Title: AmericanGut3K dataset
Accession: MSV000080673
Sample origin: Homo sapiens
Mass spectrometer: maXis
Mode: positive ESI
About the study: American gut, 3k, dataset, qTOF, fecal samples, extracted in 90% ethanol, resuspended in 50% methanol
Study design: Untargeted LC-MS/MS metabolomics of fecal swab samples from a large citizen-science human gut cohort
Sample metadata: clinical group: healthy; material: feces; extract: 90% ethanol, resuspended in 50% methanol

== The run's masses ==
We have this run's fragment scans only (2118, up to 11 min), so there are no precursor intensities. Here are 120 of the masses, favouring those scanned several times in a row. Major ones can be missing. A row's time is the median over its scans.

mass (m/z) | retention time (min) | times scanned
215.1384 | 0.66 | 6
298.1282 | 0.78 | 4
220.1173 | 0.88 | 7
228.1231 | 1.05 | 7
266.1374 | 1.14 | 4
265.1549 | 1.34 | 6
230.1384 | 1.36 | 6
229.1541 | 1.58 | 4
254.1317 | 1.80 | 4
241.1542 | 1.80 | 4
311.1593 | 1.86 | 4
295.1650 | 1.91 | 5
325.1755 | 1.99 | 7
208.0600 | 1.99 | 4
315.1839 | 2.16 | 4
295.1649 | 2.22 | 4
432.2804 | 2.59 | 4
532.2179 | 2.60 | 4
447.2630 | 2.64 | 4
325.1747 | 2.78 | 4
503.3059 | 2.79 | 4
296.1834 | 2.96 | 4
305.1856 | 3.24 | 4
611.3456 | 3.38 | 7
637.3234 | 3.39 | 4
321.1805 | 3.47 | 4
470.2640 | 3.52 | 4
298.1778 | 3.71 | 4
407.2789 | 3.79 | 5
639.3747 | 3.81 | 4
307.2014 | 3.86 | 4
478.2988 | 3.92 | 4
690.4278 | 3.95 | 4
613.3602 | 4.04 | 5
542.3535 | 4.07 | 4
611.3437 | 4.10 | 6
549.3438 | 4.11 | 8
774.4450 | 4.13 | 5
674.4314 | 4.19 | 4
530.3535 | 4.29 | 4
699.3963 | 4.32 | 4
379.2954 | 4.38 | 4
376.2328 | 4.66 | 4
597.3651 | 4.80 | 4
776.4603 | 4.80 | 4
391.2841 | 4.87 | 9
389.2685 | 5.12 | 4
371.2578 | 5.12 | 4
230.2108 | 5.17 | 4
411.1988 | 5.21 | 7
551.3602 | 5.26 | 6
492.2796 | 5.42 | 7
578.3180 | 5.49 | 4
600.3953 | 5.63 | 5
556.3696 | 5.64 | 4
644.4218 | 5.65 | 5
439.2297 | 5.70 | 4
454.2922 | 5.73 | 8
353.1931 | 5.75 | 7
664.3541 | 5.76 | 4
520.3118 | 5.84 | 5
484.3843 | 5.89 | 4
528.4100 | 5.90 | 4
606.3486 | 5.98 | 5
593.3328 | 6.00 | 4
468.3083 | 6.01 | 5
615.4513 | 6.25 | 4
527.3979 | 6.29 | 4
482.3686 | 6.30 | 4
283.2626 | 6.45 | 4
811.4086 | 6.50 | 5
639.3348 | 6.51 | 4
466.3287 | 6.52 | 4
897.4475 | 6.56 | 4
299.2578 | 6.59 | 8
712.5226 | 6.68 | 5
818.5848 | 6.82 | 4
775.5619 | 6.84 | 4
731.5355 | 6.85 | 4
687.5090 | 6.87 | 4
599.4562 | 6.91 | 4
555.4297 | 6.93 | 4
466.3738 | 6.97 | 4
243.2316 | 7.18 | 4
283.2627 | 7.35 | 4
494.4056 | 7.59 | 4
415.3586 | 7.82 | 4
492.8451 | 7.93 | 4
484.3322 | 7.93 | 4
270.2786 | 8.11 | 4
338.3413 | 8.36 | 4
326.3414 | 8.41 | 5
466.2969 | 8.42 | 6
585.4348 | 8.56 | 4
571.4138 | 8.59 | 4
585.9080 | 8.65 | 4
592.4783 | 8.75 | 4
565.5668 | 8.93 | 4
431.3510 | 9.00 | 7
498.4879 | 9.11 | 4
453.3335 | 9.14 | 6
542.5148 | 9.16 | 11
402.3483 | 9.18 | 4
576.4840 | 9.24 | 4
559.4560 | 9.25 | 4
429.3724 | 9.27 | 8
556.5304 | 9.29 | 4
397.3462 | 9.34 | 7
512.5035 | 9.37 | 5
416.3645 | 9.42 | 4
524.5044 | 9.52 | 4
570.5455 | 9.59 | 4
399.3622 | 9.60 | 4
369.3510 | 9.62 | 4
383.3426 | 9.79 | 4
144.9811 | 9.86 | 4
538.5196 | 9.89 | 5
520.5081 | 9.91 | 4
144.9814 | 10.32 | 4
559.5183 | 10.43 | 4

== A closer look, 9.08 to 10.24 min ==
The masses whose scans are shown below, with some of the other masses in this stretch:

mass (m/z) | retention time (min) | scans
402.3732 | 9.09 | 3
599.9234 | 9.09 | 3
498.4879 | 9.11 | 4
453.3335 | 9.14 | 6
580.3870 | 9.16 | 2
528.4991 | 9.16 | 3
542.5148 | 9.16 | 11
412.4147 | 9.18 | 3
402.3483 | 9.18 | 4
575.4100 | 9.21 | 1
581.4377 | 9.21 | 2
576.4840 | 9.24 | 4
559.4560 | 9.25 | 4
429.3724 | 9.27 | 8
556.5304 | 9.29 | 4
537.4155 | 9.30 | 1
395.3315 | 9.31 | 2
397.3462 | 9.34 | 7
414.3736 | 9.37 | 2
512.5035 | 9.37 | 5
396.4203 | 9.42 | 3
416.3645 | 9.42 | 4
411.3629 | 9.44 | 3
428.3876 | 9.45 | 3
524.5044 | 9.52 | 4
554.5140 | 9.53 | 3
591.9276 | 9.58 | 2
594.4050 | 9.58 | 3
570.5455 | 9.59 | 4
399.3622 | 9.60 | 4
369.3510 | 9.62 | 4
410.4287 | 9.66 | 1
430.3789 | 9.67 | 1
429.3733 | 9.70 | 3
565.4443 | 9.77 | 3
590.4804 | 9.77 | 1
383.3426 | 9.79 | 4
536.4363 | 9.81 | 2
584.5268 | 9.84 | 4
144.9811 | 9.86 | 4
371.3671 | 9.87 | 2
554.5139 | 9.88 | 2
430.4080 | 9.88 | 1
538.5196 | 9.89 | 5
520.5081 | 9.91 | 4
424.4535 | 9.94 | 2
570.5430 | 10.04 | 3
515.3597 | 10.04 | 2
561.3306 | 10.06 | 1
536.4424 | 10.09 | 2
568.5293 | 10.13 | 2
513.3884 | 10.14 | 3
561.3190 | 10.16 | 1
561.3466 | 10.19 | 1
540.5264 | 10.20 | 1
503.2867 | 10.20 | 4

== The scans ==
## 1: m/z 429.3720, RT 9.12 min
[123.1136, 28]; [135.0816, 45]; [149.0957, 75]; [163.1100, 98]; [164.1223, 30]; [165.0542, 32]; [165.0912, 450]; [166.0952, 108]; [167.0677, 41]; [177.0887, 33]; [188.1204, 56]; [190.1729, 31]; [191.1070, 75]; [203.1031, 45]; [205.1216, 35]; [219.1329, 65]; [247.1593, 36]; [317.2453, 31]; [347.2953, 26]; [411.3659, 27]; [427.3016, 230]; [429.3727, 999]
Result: Ion formula C29H49O2+; adduct and structure open. Estimated probability 0.98.
Peak formulas, by exact mass:
m/z 429.3727 C29H49O2+ (precursor)
m/z 317.2453 C21H33O2+
m/z 205.1216 C13H17O2+
m/z 191.1070 C12H15O2+
m/z 165.0912 C10H13O2+
m/z 163.1100 C11H15O+
m/z 149.0957 C10H13O+

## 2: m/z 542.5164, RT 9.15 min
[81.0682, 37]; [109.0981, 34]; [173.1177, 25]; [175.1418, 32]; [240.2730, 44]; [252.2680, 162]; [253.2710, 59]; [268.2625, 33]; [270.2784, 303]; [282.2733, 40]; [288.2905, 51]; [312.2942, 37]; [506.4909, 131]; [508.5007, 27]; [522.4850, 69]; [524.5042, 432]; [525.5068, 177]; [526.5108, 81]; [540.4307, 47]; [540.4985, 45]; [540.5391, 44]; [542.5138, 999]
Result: Likely formula C33H67NO4 ([M+H]+, ion C33H68NO4+). Estimated probability 0.94. Class: Sphingolipids.
Peak formulas, by exact mass:
m/z 542.5138 C33H68NO4+ (precursor)
m/z 524.5042 C33H66NO3+ loss of H2O
m/z 506.4909 C33H64NO2+ loss of 2 H2O
m/z 270.2784 C17H36NO+
m/z 268.2625 C17H34NO+
m/z 252.2680 C17H34N+

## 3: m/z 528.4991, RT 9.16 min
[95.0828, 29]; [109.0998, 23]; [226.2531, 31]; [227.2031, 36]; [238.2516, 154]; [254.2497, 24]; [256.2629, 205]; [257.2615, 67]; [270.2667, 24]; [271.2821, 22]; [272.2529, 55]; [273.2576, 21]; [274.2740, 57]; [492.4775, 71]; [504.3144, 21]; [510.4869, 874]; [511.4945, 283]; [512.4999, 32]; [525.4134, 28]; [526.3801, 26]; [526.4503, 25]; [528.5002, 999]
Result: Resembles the [M+H]+ spectrum of Cer 34:0;O3 (m/z 556.5299); the precursor differs by -C2H4. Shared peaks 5, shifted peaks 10. Likely C32H65NO4, observed as [M+H]+. Reads as C2H4 fewer (chain two carbons shorter). The formula is firmer than the structure.
Peak formulas, by exact mass:
m/z 528.5002 C32H66NO4+ (precursor)
m/z 510.4869 C32H64NO3+ loss of H2O
m/z 492.4775 C32H62NO2+ loss of 2 H2O
m/z 274.2740 C16H36NO2+
m/z 256.2629 C16H34NO+
m/z 238.2516 C16H32N+
m/z 226.2531 C15H32N+
m/z 109.0998 C8H13+

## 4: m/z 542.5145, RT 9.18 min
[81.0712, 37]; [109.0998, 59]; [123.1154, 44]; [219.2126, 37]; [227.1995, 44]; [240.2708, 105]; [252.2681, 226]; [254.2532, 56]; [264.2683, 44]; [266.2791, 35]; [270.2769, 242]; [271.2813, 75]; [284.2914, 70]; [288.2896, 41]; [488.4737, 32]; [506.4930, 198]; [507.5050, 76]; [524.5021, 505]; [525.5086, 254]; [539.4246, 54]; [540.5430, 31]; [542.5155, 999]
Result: Likely formula C33H67NO4 ([M+H]+, ion C33H68NO4+). Estimated probability 0.93. Class: Sphingolipids.
Peak formulas, by exact mass:
m/z 542.5155 C33H68NO4+ (precursor)
m/z 524.5021 C33H66NO3+ loss of H2O
m/z 506.4930 C33H64NO2+ loss of 2 H2O
m/z 288.2896 C17H38NO2+
m/z 270.2769 C17H36NO+
m/z 264.2683 C18H34N+
m/z 252.2681 C17H34N+
m/z 227.1995 C14H27O2+
m/z 123.1154 C9H15+
m/z 109.0998 C8H13+

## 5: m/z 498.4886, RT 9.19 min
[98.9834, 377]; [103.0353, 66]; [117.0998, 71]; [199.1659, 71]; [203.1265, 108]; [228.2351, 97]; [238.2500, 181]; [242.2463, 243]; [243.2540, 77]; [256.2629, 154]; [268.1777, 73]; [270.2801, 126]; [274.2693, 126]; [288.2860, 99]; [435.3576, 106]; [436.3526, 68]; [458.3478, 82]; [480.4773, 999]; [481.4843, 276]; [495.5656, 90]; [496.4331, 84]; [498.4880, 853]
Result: Likely formula C31H63NO3 ([M+H]+, ion C31H64NO3+). Estimated probability 0.94. Class: Sphingolipids.
Peak formulas, by exact mass:
m/z 498.4880 C31H64NO3+ (precursor)
m/z 480.4773 C31H62NO2+ loss of H2O
m/z 256.2629 C16H34NO+
m/z 242.2463 C15H32NO+

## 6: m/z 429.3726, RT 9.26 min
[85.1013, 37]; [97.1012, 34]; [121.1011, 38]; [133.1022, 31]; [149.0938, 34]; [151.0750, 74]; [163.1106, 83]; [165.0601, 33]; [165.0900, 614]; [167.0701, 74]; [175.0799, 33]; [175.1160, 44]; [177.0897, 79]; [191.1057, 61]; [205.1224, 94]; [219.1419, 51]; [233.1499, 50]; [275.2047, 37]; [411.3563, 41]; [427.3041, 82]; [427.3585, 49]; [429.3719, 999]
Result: Ion formula C29H49O2+; adduct and structure open. Estimated probability 0.99.
Peak formulas, by exact mass:
m/z 429.3719 C29H49O2+ (precursor)
m/z 205.1224 C13H17O2+
m/z 191.1057 C12H15O2+
m/z 177.0897 C11H13O2+
m/z 165.0900 C10H13O2+
m/z 163.1106 C11H15O+
m/z 151.0750 C9H11O2+
m/z 121.1011 C9H13+
m/z 97.1012 C7H13+
m/z 85.1013 C6H13+

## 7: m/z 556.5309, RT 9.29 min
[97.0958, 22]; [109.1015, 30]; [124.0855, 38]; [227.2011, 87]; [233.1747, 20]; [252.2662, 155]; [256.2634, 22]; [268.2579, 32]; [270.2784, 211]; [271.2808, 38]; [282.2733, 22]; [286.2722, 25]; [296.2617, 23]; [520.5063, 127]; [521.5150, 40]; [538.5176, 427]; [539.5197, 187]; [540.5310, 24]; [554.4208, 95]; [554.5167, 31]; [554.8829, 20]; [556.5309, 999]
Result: Likely formula C34H69NO4 ([M+H]+, ion C34H70NO4+). Estimated probability 0.95. Class: Sphingolipids.
Peak formulas, by exact mass:
m/z 556.5309 C34H70NO4+ (precursor)
m/z 538.5176 C34H68NO3+ loss of H2O
m/z 520.5063 C34H66NO2+ loss of 2 H2O
m/z 286.2722 C17H36NO2+
m/z 270.2784 C17H36NO+
m/z 256.2634 C16H34NO+
m/z 252.2662 C17H34N+
m/z 233.1747 C12H25O4+
m/z 109.1015 C8H13+

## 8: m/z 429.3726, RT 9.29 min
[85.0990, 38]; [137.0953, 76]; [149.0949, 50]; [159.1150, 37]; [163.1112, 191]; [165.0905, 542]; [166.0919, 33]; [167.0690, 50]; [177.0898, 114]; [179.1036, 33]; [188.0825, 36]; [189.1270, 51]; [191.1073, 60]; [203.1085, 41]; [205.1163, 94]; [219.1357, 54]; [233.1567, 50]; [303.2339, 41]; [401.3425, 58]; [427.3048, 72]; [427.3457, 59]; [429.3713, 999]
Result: Ion formula C29H49O2+; adduct and structure open. Estimated probability 0.99.
Peak formulas, by exact mass:
m/z 429.3713 C29H49O2+ (precursor)
m/z 219.1357 C14H19O2+
m/z 189.1270 C13H17O+
m/z 177.0898 C11H13O2+
m/z 165.0905 C10H13O2+
m/z 163.1112 C11H15O+
m/z 149.0949 C10H13O+
m/z 137.0953 C9H13O+

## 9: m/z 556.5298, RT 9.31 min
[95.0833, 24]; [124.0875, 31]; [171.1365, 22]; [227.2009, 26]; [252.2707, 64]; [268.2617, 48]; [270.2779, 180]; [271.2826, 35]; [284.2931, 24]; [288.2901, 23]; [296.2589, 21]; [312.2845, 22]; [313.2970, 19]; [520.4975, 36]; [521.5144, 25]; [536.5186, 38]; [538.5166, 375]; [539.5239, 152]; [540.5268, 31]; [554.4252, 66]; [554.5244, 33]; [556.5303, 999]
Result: Likely formula C34H69NO4 ([M+H]+, ion C34H70NO4+). Estimated probability 0.94. Class: Sphingolipids.
Peak formulas, by exact mass:
m/z 556.5303 C34H70NO4+ (precursor)
m/z 538.5166 C34H68NO3+ loss of H2O
m/z 296.2589 C18H34NO2+
m/z 288.2901 C17H38NO2+
m/z 284.2931 C18H38NO+
m/z 270.2779 C17H36NO+
m/z 268.2617 C17H34NO+
m/z 227.2009 C14H27O2+
m/z 171.1365 C10H19O2+

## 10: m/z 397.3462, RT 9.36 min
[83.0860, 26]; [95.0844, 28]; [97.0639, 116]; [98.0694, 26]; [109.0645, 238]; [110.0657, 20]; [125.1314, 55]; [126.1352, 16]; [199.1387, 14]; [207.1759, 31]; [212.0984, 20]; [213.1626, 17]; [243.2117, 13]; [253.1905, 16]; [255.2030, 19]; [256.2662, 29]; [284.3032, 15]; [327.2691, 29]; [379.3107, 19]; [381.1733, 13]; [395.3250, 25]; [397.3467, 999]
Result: Ion formula C28H45O+; adduct and structure open. Estimated probability 0.96. Class: Steroids and steroid derivatives.
Structure candidates for C28H44O [M+H]+, most likely first:
CC(C)=C(C)CCC(C)C1CCC2C3CCC4=CC(=O)CCC4(C)C3CCC12C 0.16
C=CC(C)CCCC(C)C1CCC2C3CCC4=CC(=O)CCC4(C)C3CCC12C 0.12
CC(C)C(C)C=CC(C)C1CCC2C3CCC4=CC(=O)CCC4(C)C3CCC12C 0.11
C=C(C)C(C)CCC(C)C1CCC2C3CCC4=CC(=O)CCC4(C)C3CCC12C 0.08
Ergosta-4,24(28)-dien-3-one, C=C(CCC(C)C1CCC2C3CCC4=CC(=O)CCC4(C)C3CCC12C)C(C)C 0.04
other 0.49
Peak formulas, by exact mass:
m/z 397.3467 C28H45O+ (precursor)
m/z 213.1626 C16H21+
m/z 125.1314 C9H17+
m/z 109.0645 C7H9O+
m/z 97.0639 C6H9O+
m/z 95.0844 C7H11+
m/z 83.0860 C6H11+

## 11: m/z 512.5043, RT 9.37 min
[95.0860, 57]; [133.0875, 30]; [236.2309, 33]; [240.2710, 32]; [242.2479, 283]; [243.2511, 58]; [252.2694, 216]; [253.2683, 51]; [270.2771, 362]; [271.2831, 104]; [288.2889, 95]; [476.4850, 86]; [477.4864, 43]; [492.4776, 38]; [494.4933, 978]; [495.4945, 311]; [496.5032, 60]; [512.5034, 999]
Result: Likely formula C32H65NO3 ([M+H]+, ion C32H66NO3+). Estimated probability 1.00. Class: Sphingolipids.
Peak formulas, by exact mass:
m/z 512.5034 C32H66NO3+ (precursor)
m/z 494.4933 C32H64NO2+ loss of H2O
m/z 288.2889 C17H38NO2+
m/z 270.2771 C17H36NO+
m/z 242.2479 C15H32NO+
m/z 95.0860 C7H11+

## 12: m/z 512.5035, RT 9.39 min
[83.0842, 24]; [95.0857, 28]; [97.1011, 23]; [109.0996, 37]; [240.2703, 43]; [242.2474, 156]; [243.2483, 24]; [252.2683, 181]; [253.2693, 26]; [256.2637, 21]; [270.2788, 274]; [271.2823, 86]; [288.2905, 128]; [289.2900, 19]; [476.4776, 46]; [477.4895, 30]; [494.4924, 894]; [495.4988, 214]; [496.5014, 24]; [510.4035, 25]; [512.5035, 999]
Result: Likely formula C32H65NO3 ([M+H]+, ion C32H66NO3+). Estimated probability 0.99. Class: Sphingolipids.
Peak formulas, by exact mass:
m/z 494.4924 C32H64NO2+ loss of H2O
m/z 476.4776 C32H62NO+ loss of 2 H2O
m/z 270.2788 C17H36NO+
m/z 252.2683 C17H34N+
m/z 242.2474 C15H32NO+

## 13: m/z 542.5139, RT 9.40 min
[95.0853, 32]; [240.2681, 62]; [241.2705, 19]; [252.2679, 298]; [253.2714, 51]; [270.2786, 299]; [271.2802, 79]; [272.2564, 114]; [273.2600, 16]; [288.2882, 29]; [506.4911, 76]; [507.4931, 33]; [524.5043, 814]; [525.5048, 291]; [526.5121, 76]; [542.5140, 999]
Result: Likely formula C33H67NO4 ([M+H]+, ion C33H68NO4+). Estimated probability 1.00. Class: Sphingolipids.
Peak formulas, by exact mass:
m/z 542.5140 C33H68NO4+ (precursor)
m/z 524.5043 C33H66NO3+ loss of H2O
m/z 506.4911 C33H64NO2+ loss of 2 H2O
m/z 272.2564 C16H34NO2+
m/z 270.2786 C17H36NO+
m/z 252.2679 C17H34N+
m/z 240.2681 C16H34N+

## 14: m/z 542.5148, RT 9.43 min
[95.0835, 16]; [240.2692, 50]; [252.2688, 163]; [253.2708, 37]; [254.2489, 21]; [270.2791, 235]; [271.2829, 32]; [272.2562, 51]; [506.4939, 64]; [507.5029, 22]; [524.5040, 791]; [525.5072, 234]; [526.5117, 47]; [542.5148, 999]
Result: Likely formula C33H67NO4 ([M+H]+, ion C33H68NO4+). Estimated probability 1.00. Class: Sphingolipids.
Peak formulas, by exact mass:
m/z 542.5148 C33H68NO4+ (precursor)
m/z 524.5040 C33H66NO3+ loss of H2O
m/z 506.4939 C33H64NO2+ loss of 2 H2O
m/z 272.2562 C16H34NO2+
m/z 270.2791 C17H36NO+
m/z 252.2688 C17H34N+

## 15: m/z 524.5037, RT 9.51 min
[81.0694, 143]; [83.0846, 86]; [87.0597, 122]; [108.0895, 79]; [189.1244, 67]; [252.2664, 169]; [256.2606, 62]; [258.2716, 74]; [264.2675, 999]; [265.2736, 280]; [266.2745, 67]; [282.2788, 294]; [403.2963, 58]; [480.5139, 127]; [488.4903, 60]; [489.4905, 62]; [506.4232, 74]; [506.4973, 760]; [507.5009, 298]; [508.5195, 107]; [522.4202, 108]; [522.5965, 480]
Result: Level 3: Cer 18:1;O2/15:0 | C33H65NO3 | [M+H]+.
Peak formulas, by exact mass:
m/z 480.5139 C32H66NO+ loss of CO2
m/z 282.2788 C18H36NO+
m/z 264.2675 C18H34N+
m/z 252.2664 C17H34N+
m/z 83.0846 C6H11+
m/z 81.0694 C6H9+

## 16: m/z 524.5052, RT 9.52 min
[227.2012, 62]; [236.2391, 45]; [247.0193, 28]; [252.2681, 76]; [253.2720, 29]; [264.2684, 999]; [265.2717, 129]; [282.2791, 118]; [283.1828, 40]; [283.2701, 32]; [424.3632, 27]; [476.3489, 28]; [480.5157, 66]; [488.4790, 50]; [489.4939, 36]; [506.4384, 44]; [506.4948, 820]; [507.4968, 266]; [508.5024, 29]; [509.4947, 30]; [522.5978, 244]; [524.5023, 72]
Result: Fragments are those of a ceramide. Mass fits Cer 18:1;O2/15:0, C33H65NO3, as [M+H]+. Double-bond positions are not determined.
Peak formulas, by exact mass:
m/z 524.5023 C33H66NO3+ (precursor)
m/z 488.4790 C33H62NO+ loss of 2 H2O
m/z 282.2791 C18H36NO+
m/z 264.2684 C18H34N+
m/z 252.2681 C17H34N+

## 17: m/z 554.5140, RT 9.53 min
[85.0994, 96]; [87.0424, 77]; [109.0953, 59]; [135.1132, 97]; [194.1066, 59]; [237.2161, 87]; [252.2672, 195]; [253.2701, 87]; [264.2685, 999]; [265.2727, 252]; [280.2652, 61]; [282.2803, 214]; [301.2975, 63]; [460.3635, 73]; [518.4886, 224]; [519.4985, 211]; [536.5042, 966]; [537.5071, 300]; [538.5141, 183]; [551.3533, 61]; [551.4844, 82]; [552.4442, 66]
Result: Likely formula C34H67NO4 ([M+H]+, ion C34H68NO4+). Estimated probability 0.95. Class: Organooxygen compounds.
Peak formulas, by exact mass:
m/z 536.5042 C34H66NO3+ loss of H2O
m/z 518.4886 C34H64NO2+ loss of 2 H2O
m/z 264.2685 C18H34N+
m/z 252.2672 C17H34N+

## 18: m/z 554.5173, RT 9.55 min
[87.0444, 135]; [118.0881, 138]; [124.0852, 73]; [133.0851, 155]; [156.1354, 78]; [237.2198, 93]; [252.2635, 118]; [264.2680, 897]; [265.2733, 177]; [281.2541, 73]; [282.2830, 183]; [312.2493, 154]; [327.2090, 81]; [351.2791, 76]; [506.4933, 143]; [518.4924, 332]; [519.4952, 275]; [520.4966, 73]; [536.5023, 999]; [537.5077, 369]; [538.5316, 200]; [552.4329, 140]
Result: Likely formula C34H67NO4 ([M+H]+, ion C34H68NO4+). Estimated probability 0.93. Class: Organooxygen compounds.
Peak formulas, by exact mass:
m/z 536.5023 C34H66NO3+ loss of H2O
m/z 518.4924 C34H64NO2+ loss of 2 H2O
m/z 506.4933 C33H64NO2+ loss of CH4O2
m/z 264.2680 C18H34N+
m/z 237.2198 C16H29O+
m/z 87.0444 C4H7O2+

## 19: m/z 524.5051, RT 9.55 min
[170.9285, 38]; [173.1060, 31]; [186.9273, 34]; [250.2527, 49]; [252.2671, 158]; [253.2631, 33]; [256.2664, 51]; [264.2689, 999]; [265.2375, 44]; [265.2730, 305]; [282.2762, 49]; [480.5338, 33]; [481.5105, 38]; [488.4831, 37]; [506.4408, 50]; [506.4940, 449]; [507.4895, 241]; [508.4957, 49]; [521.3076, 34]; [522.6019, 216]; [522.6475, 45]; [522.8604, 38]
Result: The fragments point to ceramide: Cer 18:1;O2/15:0, C33H65NO3, [M+H]+. Double-bond positions are not determined.
Peak formulas, by exact mass:
m/z 506.4940 C33H64NO2+ loss of H2O
m/z 282.2762 C18H36NO+
m/z 264.2689 C18H34N+
m/z 252.2671 C17H34N+
m/z 250.2527 C17H32N+

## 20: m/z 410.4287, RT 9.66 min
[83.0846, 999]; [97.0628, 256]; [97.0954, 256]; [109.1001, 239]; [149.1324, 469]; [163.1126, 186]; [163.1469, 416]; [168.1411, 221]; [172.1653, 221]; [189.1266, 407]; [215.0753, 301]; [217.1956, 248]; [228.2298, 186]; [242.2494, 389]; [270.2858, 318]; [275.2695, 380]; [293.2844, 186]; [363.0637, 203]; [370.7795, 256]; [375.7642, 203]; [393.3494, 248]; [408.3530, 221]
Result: Fragments with one fitting formula: 163.1469 C12H19+, 149.1324 C11H17+, 109.1001 C8H13+, 83.0846 C6H11+. No confident formula. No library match.

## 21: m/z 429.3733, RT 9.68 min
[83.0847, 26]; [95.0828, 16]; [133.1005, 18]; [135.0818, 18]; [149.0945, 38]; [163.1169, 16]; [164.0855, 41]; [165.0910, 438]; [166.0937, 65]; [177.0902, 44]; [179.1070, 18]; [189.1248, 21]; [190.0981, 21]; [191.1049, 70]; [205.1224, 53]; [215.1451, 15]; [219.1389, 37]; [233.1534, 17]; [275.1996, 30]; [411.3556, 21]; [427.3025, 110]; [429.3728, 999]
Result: Ion formula C29H49O2+; adduct and structure open. Estimated probability 0.99.
Peak formulas, by exact mass:
m/z 429.3728 C29H49O2+ (precursor)
m/z 275.1996 C18H27O2+
m/z 205.1224 C13H17O2+
m/z 191.1049 C12H15O2+
m/z 177.0902 C11H13O2+
m/z 165.0910 C10H13O2+
m/z 149.0945 C10H13O+
m/z 133.1005 C10H13+
m/z 83.0847 C6H11+

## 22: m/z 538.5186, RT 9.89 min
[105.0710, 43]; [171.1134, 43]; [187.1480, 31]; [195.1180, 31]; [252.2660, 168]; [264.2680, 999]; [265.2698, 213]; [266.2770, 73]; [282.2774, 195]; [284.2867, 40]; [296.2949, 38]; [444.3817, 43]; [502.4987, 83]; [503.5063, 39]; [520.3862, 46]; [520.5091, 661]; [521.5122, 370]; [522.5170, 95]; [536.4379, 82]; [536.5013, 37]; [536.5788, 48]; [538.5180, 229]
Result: Fragments are those of a ceramide. Mass fits Cer 18:1;O2/16:0, C34H67NO3, as [M+H]+.
Peak formulas, by exact mass:
m/z 538.5180 C34H68NO3+ (precursor)
m/z 520.5091 C34H66NO2+ loss of H2O
m/z 502.4987 C34H64NO+ loss of 2 H2O
m/z 282.2774 C18H36NO+
m/z 264.2680 C18H34N+
m/z 252.2660 C17H34N+

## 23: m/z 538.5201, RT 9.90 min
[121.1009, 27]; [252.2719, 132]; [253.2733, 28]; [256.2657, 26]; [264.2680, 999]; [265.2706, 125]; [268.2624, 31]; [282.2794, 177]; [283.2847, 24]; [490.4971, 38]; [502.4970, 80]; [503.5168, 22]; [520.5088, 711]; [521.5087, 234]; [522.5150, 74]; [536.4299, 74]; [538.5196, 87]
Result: Fragments are those of a ceramide. Mass fits Cer 18:1;O2/16:0, C34H67NO3, as [M+H]+.
Peak formulas, by exact mass:
m/z 538.5196 C34H68NO3+ (precursor)
m/z 520.5088 C34H66NO2+ loss of H2O
m/z 502.4970 C34H64NO+ loss of 2 H2O
m/z 282.2794 C18H36NO+
m/z 264.2680 C18H34N+

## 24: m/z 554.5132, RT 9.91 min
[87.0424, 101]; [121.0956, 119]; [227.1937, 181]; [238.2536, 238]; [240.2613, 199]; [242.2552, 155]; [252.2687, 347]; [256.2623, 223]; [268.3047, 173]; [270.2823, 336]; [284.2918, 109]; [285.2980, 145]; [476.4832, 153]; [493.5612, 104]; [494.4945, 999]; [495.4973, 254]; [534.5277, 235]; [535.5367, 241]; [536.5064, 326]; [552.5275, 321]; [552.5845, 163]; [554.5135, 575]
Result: Ion formula probably C34H68NO4+.

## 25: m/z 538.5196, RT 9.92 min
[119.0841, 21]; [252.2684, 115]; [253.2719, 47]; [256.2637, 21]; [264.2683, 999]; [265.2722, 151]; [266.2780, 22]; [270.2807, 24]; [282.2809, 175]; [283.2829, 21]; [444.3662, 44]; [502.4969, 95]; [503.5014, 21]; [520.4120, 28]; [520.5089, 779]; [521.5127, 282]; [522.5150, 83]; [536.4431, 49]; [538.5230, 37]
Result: C34H67NO3, seen as [M+H]+: Cer 18:1;O2/16:0. Belongs to ceramide.
Peak formulas, by exact mass:
m/z 538.5230 C34H68NO3+ (precursor)
m/z 520.5089 C34H66NO2+ loss of H2O
m/z 502.4969 C34H64NO+ loss of 2 H2O
m/z 264.2683 C18H34N+
m/z 256.2637 C16H34NO+
m/z 252.2684 C17H34N+

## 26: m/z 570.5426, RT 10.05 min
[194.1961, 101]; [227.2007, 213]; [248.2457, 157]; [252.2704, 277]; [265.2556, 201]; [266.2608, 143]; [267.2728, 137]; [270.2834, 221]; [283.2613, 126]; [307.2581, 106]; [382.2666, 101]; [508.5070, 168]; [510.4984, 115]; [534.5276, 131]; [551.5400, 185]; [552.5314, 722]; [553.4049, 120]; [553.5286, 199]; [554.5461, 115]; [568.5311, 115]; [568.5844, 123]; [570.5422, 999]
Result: Ion formula probably C35H72NO4+. A better scan would help confirm this.

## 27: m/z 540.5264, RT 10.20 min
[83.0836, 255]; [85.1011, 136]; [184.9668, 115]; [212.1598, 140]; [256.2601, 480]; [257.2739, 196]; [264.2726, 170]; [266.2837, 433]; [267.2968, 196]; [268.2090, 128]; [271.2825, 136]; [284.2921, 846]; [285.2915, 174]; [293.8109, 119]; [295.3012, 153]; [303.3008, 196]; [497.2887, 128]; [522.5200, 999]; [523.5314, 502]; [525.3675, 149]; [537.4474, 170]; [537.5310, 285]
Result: Ion formula probably C34H68NO3+. What was isolated is the M+2 isotope of that ion.

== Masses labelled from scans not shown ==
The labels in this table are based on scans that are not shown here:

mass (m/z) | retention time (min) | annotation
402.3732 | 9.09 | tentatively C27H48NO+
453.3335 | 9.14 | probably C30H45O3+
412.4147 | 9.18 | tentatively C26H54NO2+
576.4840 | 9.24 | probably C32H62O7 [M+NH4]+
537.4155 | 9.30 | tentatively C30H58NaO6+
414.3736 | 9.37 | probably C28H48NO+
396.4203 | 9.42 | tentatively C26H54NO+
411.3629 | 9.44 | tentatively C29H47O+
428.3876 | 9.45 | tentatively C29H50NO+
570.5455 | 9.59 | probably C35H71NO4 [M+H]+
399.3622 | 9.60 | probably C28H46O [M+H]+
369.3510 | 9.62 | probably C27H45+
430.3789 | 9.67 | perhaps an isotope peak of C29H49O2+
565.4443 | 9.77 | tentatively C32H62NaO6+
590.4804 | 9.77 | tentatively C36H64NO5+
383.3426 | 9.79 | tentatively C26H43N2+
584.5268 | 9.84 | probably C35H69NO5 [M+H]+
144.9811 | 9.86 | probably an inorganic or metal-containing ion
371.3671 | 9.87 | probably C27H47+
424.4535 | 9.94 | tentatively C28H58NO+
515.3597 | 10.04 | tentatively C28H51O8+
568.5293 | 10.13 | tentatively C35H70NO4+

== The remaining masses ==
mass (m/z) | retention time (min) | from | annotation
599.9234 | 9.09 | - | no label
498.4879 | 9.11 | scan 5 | probably C31H63NO3 [M+H]+
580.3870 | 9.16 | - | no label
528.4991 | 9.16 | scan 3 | probably C32H65NO4 [M+H]+
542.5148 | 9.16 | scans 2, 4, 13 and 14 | probably C33H67NO4 [M+H]+
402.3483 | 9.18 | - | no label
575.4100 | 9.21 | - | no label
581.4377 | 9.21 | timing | probably [M+Na]+ of the molecule that gives 576.4840 (C32H62O7)
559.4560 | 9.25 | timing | probably [M+H]+ of the molecule that gives 576.4840 (C32H62O7)
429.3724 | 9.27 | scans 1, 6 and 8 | C29H49O2+
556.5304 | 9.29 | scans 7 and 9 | probably C34H69NO4 [M+H]+
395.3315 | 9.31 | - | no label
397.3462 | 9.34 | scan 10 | C28H45O+
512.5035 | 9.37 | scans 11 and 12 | probably C32H65NO3 [M+H]+
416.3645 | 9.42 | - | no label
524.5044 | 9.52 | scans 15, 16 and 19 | Cer 18:1;O2/15:0, C33H65NO3 [M+H]+
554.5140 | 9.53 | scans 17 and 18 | probably C34H67NO4 [M+H]+
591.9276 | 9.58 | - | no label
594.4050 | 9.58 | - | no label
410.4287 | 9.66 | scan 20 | no label
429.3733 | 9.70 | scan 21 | C29H49O2+
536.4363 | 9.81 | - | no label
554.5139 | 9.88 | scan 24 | tentatively C34H68NO4+
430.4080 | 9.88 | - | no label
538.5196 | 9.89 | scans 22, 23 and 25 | Cer 18:1;O2/16:0, C34H67NO3 [M+H]+
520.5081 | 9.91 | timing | probably [M+H-H2O]+ of the molecule that gives 538.5196 (Cer 18:1;O2/16:0)
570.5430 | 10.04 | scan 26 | tentatively C35H72NO4+
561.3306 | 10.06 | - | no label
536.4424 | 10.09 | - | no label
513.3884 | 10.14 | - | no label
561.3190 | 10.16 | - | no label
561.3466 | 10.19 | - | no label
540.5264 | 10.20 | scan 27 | perhaps an isotope peak of C34H68NO3+
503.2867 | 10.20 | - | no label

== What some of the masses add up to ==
- At 9.24 min, 3 masses probably come from one molecule, C32H62O7: 576.4840 [M+NH4]+, 559.4560 [M+H]+ and 581.4377 [M+Na]+.
- At 9.89 min, 2 masses probably come from one molecule, Cer 18:1;O2/16:0 (C34H67NO3): 538.5196 [M+H]+ and 520.5081 [M+H-H2O]+.